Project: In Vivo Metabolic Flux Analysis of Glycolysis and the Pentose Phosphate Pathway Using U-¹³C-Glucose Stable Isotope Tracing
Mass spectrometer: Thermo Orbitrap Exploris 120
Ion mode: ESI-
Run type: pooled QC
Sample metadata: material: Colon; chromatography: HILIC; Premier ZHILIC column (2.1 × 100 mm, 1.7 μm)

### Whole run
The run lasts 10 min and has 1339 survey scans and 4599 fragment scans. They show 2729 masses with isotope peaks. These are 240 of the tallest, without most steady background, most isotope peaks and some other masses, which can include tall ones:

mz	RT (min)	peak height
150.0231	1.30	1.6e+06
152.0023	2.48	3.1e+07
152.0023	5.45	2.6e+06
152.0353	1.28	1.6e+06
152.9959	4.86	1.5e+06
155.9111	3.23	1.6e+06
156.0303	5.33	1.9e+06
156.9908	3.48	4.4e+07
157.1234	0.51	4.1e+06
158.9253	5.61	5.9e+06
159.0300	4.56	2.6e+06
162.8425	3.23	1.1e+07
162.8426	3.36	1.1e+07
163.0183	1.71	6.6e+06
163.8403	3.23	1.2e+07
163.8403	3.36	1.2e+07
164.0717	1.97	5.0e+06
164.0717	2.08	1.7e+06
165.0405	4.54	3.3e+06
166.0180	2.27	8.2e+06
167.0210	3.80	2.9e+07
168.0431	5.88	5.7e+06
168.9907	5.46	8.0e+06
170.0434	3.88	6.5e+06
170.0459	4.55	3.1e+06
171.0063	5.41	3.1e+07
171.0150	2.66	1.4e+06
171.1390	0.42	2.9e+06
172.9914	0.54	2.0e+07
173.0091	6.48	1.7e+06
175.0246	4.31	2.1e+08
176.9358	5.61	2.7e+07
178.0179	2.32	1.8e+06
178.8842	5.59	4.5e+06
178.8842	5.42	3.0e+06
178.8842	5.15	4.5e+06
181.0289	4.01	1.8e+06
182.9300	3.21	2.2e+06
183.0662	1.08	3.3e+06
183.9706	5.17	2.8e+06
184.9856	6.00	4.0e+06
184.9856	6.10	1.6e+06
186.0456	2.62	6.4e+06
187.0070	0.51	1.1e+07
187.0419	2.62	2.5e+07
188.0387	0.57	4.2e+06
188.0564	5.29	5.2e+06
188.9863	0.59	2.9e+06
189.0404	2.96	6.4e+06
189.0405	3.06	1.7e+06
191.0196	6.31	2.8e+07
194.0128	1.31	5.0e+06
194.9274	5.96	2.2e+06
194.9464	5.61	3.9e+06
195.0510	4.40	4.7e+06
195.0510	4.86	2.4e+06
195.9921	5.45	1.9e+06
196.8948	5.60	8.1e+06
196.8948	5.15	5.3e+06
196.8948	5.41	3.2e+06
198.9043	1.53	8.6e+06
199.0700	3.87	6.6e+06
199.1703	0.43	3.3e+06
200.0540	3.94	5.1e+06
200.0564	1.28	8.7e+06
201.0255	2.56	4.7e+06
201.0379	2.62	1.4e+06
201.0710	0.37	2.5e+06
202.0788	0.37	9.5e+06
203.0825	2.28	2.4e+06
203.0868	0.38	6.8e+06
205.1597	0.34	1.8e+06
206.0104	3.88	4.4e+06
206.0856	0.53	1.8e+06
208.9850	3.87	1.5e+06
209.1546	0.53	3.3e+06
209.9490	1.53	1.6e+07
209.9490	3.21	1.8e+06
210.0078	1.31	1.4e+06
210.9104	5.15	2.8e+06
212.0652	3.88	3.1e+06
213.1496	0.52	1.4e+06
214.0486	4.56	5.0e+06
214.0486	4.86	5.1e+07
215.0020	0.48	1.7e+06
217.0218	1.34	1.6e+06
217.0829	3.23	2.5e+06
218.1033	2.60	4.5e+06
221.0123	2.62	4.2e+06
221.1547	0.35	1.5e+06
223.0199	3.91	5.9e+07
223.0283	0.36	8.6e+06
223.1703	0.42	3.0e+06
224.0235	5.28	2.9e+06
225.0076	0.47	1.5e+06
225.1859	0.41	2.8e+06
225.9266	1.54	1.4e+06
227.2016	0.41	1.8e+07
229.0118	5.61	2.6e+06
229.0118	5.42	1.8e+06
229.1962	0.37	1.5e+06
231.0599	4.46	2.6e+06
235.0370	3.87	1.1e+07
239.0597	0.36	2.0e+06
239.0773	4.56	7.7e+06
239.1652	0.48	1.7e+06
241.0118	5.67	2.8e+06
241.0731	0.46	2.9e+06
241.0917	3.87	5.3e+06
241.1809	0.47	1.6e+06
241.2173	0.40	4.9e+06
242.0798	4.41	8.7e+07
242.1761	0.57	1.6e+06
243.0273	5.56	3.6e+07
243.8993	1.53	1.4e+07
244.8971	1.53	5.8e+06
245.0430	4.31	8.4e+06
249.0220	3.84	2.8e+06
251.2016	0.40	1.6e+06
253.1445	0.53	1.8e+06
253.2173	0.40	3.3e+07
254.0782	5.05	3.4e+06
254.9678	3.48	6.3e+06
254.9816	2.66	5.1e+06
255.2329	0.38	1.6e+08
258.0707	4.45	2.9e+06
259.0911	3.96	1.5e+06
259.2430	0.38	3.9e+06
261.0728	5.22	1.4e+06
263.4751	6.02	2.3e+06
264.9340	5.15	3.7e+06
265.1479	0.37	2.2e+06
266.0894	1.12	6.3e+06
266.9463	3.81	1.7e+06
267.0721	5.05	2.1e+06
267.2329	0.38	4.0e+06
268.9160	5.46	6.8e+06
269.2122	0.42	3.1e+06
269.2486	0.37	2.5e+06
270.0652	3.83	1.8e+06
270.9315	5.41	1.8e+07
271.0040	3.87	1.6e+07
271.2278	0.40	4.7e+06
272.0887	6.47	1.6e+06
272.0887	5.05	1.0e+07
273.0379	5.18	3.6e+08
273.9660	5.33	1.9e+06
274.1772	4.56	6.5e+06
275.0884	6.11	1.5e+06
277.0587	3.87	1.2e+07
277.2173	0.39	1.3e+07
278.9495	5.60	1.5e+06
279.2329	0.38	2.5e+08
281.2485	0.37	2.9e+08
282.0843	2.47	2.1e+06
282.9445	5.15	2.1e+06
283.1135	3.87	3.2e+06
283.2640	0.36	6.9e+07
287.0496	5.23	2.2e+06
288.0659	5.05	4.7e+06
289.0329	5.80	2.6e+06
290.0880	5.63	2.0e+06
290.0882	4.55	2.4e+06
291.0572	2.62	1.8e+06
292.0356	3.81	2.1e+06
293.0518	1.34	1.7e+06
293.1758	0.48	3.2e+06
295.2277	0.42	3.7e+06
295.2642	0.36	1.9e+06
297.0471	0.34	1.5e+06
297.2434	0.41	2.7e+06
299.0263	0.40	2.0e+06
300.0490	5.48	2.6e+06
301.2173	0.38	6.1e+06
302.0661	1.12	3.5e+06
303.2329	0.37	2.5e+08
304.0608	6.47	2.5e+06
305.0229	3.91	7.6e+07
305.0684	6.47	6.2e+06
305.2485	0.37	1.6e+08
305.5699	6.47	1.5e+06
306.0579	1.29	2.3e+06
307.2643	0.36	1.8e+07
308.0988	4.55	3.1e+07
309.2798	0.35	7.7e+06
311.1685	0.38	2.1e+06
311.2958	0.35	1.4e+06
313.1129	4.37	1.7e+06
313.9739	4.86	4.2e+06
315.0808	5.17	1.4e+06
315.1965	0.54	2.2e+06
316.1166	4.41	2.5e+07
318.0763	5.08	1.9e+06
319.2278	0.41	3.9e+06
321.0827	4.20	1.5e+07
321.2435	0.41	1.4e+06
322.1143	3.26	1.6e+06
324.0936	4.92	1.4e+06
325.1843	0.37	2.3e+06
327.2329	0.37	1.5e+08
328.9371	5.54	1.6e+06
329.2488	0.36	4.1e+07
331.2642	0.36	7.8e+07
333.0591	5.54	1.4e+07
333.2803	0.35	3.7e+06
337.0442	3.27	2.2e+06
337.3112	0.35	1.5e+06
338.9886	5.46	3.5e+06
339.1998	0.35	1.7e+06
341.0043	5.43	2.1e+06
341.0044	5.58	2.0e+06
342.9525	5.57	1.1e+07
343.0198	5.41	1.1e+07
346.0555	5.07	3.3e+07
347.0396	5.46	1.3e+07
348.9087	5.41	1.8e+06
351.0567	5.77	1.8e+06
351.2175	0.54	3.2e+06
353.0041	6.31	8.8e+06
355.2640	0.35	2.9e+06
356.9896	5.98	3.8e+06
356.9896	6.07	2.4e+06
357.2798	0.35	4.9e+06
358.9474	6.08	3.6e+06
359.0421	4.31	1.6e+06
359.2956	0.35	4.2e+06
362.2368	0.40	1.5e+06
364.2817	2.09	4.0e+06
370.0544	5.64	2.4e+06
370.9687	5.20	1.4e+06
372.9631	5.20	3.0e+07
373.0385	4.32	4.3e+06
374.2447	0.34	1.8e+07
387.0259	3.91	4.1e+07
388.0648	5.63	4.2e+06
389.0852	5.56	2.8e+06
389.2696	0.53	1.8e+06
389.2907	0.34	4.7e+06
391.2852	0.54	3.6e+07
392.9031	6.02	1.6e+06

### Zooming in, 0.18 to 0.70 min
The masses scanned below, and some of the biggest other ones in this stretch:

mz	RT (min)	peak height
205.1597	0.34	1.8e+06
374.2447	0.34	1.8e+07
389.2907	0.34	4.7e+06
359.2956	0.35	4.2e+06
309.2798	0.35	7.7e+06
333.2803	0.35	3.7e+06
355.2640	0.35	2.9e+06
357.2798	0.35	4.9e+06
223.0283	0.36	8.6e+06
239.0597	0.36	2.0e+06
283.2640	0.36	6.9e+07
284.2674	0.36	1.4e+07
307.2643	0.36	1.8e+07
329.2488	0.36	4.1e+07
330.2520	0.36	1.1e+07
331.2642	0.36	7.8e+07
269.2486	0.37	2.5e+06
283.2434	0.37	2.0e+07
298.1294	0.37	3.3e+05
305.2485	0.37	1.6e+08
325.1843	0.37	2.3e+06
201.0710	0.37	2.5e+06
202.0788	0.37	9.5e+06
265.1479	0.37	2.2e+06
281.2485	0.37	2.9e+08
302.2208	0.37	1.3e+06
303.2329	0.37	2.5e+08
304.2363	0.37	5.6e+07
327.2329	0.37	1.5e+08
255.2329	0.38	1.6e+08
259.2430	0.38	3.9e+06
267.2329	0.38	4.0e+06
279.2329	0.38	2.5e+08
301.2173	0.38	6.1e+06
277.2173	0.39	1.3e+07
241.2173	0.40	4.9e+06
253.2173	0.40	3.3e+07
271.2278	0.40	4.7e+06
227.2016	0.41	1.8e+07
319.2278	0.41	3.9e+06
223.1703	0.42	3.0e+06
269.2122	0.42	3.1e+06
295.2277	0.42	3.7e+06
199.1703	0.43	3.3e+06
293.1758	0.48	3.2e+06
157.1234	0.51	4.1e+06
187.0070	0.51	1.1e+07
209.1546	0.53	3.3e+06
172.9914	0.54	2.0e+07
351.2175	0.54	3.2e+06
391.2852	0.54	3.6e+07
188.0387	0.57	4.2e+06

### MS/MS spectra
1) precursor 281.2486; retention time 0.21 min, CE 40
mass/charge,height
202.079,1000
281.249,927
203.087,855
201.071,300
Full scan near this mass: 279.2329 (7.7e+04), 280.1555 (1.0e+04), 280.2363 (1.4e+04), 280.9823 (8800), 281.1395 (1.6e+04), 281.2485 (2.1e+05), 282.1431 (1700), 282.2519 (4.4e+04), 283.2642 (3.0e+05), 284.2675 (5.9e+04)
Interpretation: Composition C18H33O2-; not identified further. Some main peaks are unassigned, so the spectrum may be mixed.

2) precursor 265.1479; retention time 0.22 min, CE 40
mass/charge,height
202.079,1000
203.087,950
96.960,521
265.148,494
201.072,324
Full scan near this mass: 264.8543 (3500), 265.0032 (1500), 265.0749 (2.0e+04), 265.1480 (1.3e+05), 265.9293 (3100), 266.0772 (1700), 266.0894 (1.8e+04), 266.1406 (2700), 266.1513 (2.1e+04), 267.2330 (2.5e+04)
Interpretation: Composition C12H25O4S-; not identified further. Some main peaks are unassigned, so the spectrum may be mixed.

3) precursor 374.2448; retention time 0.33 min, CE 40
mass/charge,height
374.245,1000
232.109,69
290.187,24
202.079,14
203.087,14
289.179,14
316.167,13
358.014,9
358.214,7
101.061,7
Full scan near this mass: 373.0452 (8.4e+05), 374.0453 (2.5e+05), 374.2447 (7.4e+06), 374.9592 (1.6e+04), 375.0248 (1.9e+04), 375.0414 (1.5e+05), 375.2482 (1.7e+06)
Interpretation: Fragment formulas: 358.214 C20H28N3O3-, 316.167 C17H22N3O3-, 290.187 C16H24N3O2-, 232.109 C12H14N3O2-, 101.061 C5H9O2-. Tentatively CC(C)(C)C(=O)Nc1cc(NC(=O)C(C)(C)C)cc(NC(=O)C(C)(C)C)c1 (C21H33N3O3, [M-H]-). Class: Benzene and substituted derivatives.
Possible structures for C21H33N3O3 [M-H]- (probability):
CC(C)(C)C(=O)Nc1cc(NC(=O)C(C)(C)C)cc(NC(=O)C(C)(C)C)c1, p=0.64
CC(C)(C)C(=O)Nc1ccc(NC(=O)C(C)(C)C)c(NC(=O)C(C)(C)C)c1, p=0.03
not listed, p=0.33

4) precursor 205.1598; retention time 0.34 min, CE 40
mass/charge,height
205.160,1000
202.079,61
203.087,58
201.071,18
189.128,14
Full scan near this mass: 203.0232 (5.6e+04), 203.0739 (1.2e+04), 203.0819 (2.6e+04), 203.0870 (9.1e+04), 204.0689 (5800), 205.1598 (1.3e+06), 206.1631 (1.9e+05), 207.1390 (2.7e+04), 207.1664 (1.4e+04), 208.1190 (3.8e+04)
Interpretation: Composition C14H21O-; not identified further.

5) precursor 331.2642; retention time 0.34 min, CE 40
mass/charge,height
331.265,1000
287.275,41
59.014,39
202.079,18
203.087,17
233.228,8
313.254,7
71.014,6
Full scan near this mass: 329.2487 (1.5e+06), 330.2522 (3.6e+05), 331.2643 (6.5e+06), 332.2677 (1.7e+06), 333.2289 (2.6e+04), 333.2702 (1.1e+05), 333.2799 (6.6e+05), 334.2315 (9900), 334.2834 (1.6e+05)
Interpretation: Mass differences fit H2O to 313.254, CO2 to 287.275. Assigned product ions: 287.275 C21H35-, 233.228 C17H29-, 59.014 C2H3O2-. C22H35O2-; most likely C22H36O2 as [M-H]-. No structure assigned. Class: Fatty Acyls.

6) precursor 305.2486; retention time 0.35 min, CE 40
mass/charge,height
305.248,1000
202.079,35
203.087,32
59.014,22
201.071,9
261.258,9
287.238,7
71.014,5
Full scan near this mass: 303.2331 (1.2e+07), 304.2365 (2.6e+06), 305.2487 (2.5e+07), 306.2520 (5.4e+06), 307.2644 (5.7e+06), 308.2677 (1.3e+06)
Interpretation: Mass differences fit H2O to 287.238. Peaks explained: 287.238 C20H31O-, 71.014 C3H3O2-, 59.014 C2H3O2-. C20H33O2-; most likely C20H34O2 as [M-H]-. No structure assigned.

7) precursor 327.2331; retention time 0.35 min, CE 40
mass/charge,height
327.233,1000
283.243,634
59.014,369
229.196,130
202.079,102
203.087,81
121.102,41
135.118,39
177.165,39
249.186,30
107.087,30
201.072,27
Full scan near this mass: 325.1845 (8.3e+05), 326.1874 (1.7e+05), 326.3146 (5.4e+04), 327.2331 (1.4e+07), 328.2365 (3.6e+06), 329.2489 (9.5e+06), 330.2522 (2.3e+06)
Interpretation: Mass differences fit CO2 to 283.243. Assigned product ions: 283.243 C21H31-, 229.196 C17H25-, 121.102 C9H13-, 59.014 C2H3O2-. A weak lead: FA 22:6, C22H32O2, [M-H]-.

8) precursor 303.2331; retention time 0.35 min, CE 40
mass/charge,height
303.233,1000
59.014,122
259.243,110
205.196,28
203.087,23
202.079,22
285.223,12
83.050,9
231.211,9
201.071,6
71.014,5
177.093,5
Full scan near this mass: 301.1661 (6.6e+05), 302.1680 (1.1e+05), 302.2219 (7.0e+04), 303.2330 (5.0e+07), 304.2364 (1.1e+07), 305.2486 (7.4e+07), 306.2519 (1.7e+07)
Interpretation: Assigned product ions: 285.223 C20H29O-, 259.243 C19H31-, 231.211 C17H27-, 205.196 C15H25-, 83.050 C5H7O-, 59.014 C2H3O2-. C20H31O2-; most likely C20H32O2 as [M-H]-. No structure assigned. Class: Fatty Acyls.

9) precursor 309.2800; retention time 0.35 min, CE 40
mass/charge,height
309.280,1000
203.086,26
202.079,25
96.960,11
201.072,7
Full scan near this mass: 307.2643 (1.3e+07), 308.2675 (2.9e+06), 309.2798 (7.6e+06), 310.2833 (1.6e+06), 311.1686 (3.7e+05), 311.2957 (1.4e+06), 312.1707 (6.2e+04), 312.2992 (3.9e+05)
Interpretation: C20H37O2-; most likely C20H38O2 as [M-H]-. No structure assigned.

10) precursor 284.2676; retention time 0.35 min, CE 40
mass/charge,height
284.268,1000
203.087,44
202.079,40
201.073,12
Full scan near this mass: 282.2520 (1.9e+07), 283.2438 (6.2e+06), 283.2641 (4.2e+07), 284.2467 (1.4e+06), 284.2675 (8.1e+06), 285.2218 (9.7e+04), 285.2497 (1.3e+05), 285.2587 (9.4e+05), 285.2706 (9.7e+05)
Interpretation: Composition C18H35O2-; not identified further. The selected precursor is its M+1 isotope peak.

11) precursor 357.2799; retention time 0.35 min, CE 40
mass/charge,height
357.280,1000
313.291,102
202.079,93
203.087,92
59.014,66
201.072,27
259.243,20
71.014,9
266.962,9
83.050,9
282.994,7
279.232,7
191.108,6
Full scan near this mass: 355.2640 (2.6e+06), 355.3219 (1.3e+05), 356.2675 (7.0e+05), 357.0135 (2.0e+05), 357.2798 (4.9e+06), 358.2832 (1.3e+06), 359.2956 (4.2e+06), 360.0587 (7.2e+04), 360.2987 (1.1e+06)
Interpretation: Mass differences fit CO2 to 313.291. A weak lead: FA 24:5, C24H38O2, [M-H]-.

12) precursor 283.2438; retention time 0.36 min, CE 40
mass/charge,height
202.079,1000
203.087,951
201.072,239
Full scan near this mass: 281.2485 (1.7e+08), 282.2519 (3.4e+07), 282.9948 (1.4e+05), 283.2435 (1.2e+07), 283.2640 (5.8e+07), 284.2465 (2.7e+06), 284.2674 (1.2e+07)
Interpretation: Composition C21H31-; not identified further. May be an in-source fragment. The spectrum may be mixed.

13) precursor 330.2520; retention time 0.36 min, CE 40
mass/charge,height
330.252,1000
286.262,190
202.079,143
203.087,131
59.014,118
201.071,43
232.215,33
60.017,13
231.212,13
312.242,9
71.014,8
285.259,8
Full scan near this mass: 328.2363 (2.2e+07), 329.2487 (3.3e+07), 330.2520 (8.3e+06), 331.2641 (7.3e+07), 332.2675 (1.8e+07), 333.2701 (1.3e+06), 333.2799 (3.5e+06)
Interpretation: Mass differences fit CO2 to 286.262. Small ions: 59.014 C2H3O2-. No formula scored well. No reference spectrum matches.

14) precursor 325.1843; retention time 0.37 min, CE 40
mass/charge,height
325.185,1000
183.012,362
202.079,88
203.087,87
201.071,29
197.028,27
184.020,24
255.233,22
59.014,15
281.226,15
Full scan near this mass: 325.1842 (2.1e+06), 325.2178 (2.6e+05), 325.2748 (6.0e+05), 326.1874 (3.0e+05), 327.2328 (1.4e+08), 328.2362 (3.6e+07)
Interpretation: Fragments: 197.028 C9H9O3S-, 183.012 C8H7O3S-. C18H29O3S-; most likely C18H30O3S as [M-H]-. No structure assigned.
Possible structures for C18H30O3S [M-H]- (probability):
4-dodecan-3-ylbenzenesulfonic acid, CCCCCCCCCC(CC)c1ccc(S(=O)(=O)O)cc1, p=0.09
Dodecylbenzenesulfonic acid, CCCCCCCCCCCCc1ccc(S(=O)(=O)O)cc1, p=0.08
2-dodecylbenzenesulfonic acid, CCCCCCCCCCCCc1ccccc1S(=O)(=O)O, p=0.07
4-dodecan-4-ylbenzenesulfonic acid, CCCCCCCCC(CCC)c1ccc(S(=O)(=O)O)cc1, p=0.04
4-dodecan-6-ylbenzenesulfonic acid, CCCCCCC(CCCCC)c1ccc(S(=O)(=O)O)cc1, p=0.04
not listed, p=0.68

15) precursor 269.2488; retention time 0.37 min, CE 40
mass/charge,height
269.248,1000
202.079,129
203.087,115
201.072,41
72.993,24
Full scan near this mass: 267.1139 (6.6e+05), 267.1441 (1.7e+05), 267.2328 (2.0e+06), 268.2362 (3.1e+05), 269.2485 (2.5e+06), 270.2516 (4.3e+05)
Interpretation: Ion formula probably C17H33O2-.

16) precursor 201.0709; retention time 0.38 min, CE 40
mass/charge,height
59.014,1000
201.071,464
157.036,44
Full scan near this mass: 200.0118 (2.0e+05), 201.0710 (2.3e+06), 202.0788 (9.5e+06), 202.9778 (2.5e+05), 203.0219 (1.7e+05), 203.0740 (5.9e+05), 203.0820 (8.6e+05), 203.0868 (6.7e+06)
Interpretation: Composition C16H9-; not identified further. May be an in-source fragment. Some main peaks are unassigned, so the spectrum may be mixed.

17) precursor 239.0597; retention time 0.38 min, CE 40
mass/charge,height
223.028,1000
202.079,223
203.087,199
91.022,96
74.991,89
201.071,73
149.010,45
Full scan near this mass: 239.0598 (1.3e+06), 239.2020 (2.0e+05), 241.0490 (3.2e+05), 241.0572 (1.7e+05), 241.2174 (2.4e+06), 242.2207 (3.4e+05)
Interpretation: Tentative formulas, best first: C8H15O6S-, score 0.57. If right, neutral C8H16O6S, [M-H]-. Under C8H15O6S-: assigned product ions: 223.028 C7H11O6S-, 149.010 C4H5O6-, 91.022 C3H7OS-, 74.991 C2H3OS-. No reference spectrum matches.

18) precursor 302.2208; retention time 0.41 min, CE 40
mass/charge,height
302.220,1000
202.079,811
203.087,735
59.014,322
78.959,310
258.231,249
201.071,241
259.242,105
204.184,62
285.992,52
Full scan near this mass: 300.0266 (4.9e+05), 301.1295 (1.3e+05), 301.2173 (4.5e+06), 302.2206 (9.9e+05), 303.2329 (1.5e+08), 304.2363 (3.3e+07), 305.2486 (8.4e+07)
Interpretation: Mass differences fit CO2 to 258.231. Ion formula probably C20H29O2-. The selected precursor is its M+1 isotope peak.

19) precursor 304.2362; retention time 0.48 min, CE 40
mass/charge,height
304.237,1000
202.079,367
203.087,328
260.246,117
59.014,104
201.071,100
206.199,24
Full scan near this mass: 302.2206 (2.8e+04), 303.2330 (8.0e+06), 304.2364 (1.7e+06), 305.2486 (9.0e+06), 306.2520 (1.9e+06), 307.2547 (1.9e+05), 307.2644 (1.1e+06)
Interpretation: Mass differences fit CO2 to 260.246. Ion formula probably C20H31O2-. The selected precursor is its M+1 isotope peak.

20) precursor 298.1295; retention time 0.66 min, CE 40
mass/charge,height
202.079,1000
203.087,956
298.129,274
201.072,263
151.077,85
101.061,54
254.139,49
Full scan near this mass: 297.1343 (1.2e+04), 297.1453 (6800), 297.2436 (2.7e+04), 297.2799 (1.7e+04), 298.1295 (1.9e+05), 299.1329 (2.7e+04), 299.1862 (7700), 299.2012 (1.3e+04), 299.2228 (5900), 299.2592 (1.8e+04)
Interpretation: Small ions: 151.077 C9H11O2-, 101.061 C5H9O2-. No formula scored well. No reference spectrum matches.

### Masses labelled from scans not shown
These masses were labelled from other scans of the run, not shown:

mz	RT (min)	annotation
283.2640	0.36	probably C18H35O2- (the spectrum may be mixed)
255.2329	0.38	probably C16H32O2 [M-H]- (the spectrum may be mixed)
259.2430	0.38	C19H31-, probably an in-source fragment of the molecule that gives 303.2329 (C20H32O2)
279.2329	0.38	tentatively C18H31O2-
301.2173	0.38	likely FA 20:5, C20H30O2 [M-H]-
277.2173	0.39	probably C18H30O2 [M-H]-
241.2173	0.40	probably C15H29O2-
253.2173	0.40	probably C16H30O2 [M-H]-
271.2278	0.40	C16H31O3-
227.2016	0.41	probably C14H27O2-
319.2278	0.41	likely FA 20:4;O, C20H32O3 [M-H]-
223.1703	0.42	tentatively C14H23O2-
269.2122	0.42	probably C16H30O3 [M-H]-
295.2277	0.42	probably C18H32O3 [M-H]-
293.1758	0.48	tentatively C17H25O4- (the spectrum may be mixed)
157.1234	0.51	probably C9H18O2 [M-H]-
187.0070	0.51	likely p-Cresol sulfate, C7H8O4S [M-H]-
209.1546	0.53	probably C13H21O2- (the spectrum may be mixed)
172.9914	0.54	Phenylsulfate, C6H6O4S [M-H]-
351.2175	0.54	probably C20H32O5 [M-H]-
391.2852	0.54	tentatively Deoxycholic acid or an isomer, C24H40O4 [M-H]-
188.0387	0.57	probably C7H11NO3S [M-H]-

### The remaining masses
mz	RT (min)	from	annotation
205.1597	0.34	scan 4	probably C14H21O-
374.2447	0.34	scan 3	tentatively CC(C)(C)C(=O)Nc1cc(NC(=O)C(C)(C)C)cc(NC(=O)C(C)(C)C)c1, C21H33N3O3 [M-H]-, usually a lab contaminant
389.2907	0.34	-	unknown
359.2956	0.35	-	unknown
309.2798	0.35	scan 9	probably C20H38O2 [M-H]-
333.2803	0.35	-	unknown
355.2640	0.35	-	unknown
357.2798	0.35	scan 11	tentatively FA 24:5, C24H38O2 [M-H]-
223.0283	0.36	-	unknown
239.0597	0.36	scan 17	unknown
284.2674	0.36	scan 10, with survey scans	probably an isotope peak of 283.2640
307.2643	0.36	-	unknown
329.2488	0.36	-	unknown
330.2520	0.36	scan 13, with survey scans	probably an isotope peak of 329.2488
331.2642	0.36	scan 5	probably C22H36O2 [M-H]-
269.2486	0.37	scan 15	tentatively C17H33O2-
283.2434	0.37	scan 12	probably C21H31- (the spectrum may be mixed)
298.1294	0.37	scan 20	unknown
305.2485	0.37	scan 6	probably C20H34O2 [M-H]-
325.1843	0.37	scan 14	probably C18H30O3S [M-H]-
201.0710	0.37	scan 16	probably C16H9- (the spectrum may be mixed)
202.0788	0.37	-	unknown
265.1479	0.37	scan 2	probably C12H25O4S- (the spectrum may be mixed)
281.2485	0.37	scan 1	probably C18H33O2- (the spectrum may be mixed)
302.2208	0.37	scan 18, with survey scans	probably an isotope peak of 301.2173
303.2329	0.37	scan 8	probably C20H32O2 [M-H]-
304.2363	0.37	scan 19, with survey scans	probably an isotope peak of 303.2329
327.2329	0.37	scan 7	tentatively FA 22:6, C22H32O2 [M-H]-
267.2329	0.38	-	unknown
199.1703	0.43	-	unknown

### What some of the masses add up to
- At 0.37 min, 2 masses probably come from one molecule, C20H32O2: 303.2329 [M-H]- and 259.2430 fragment.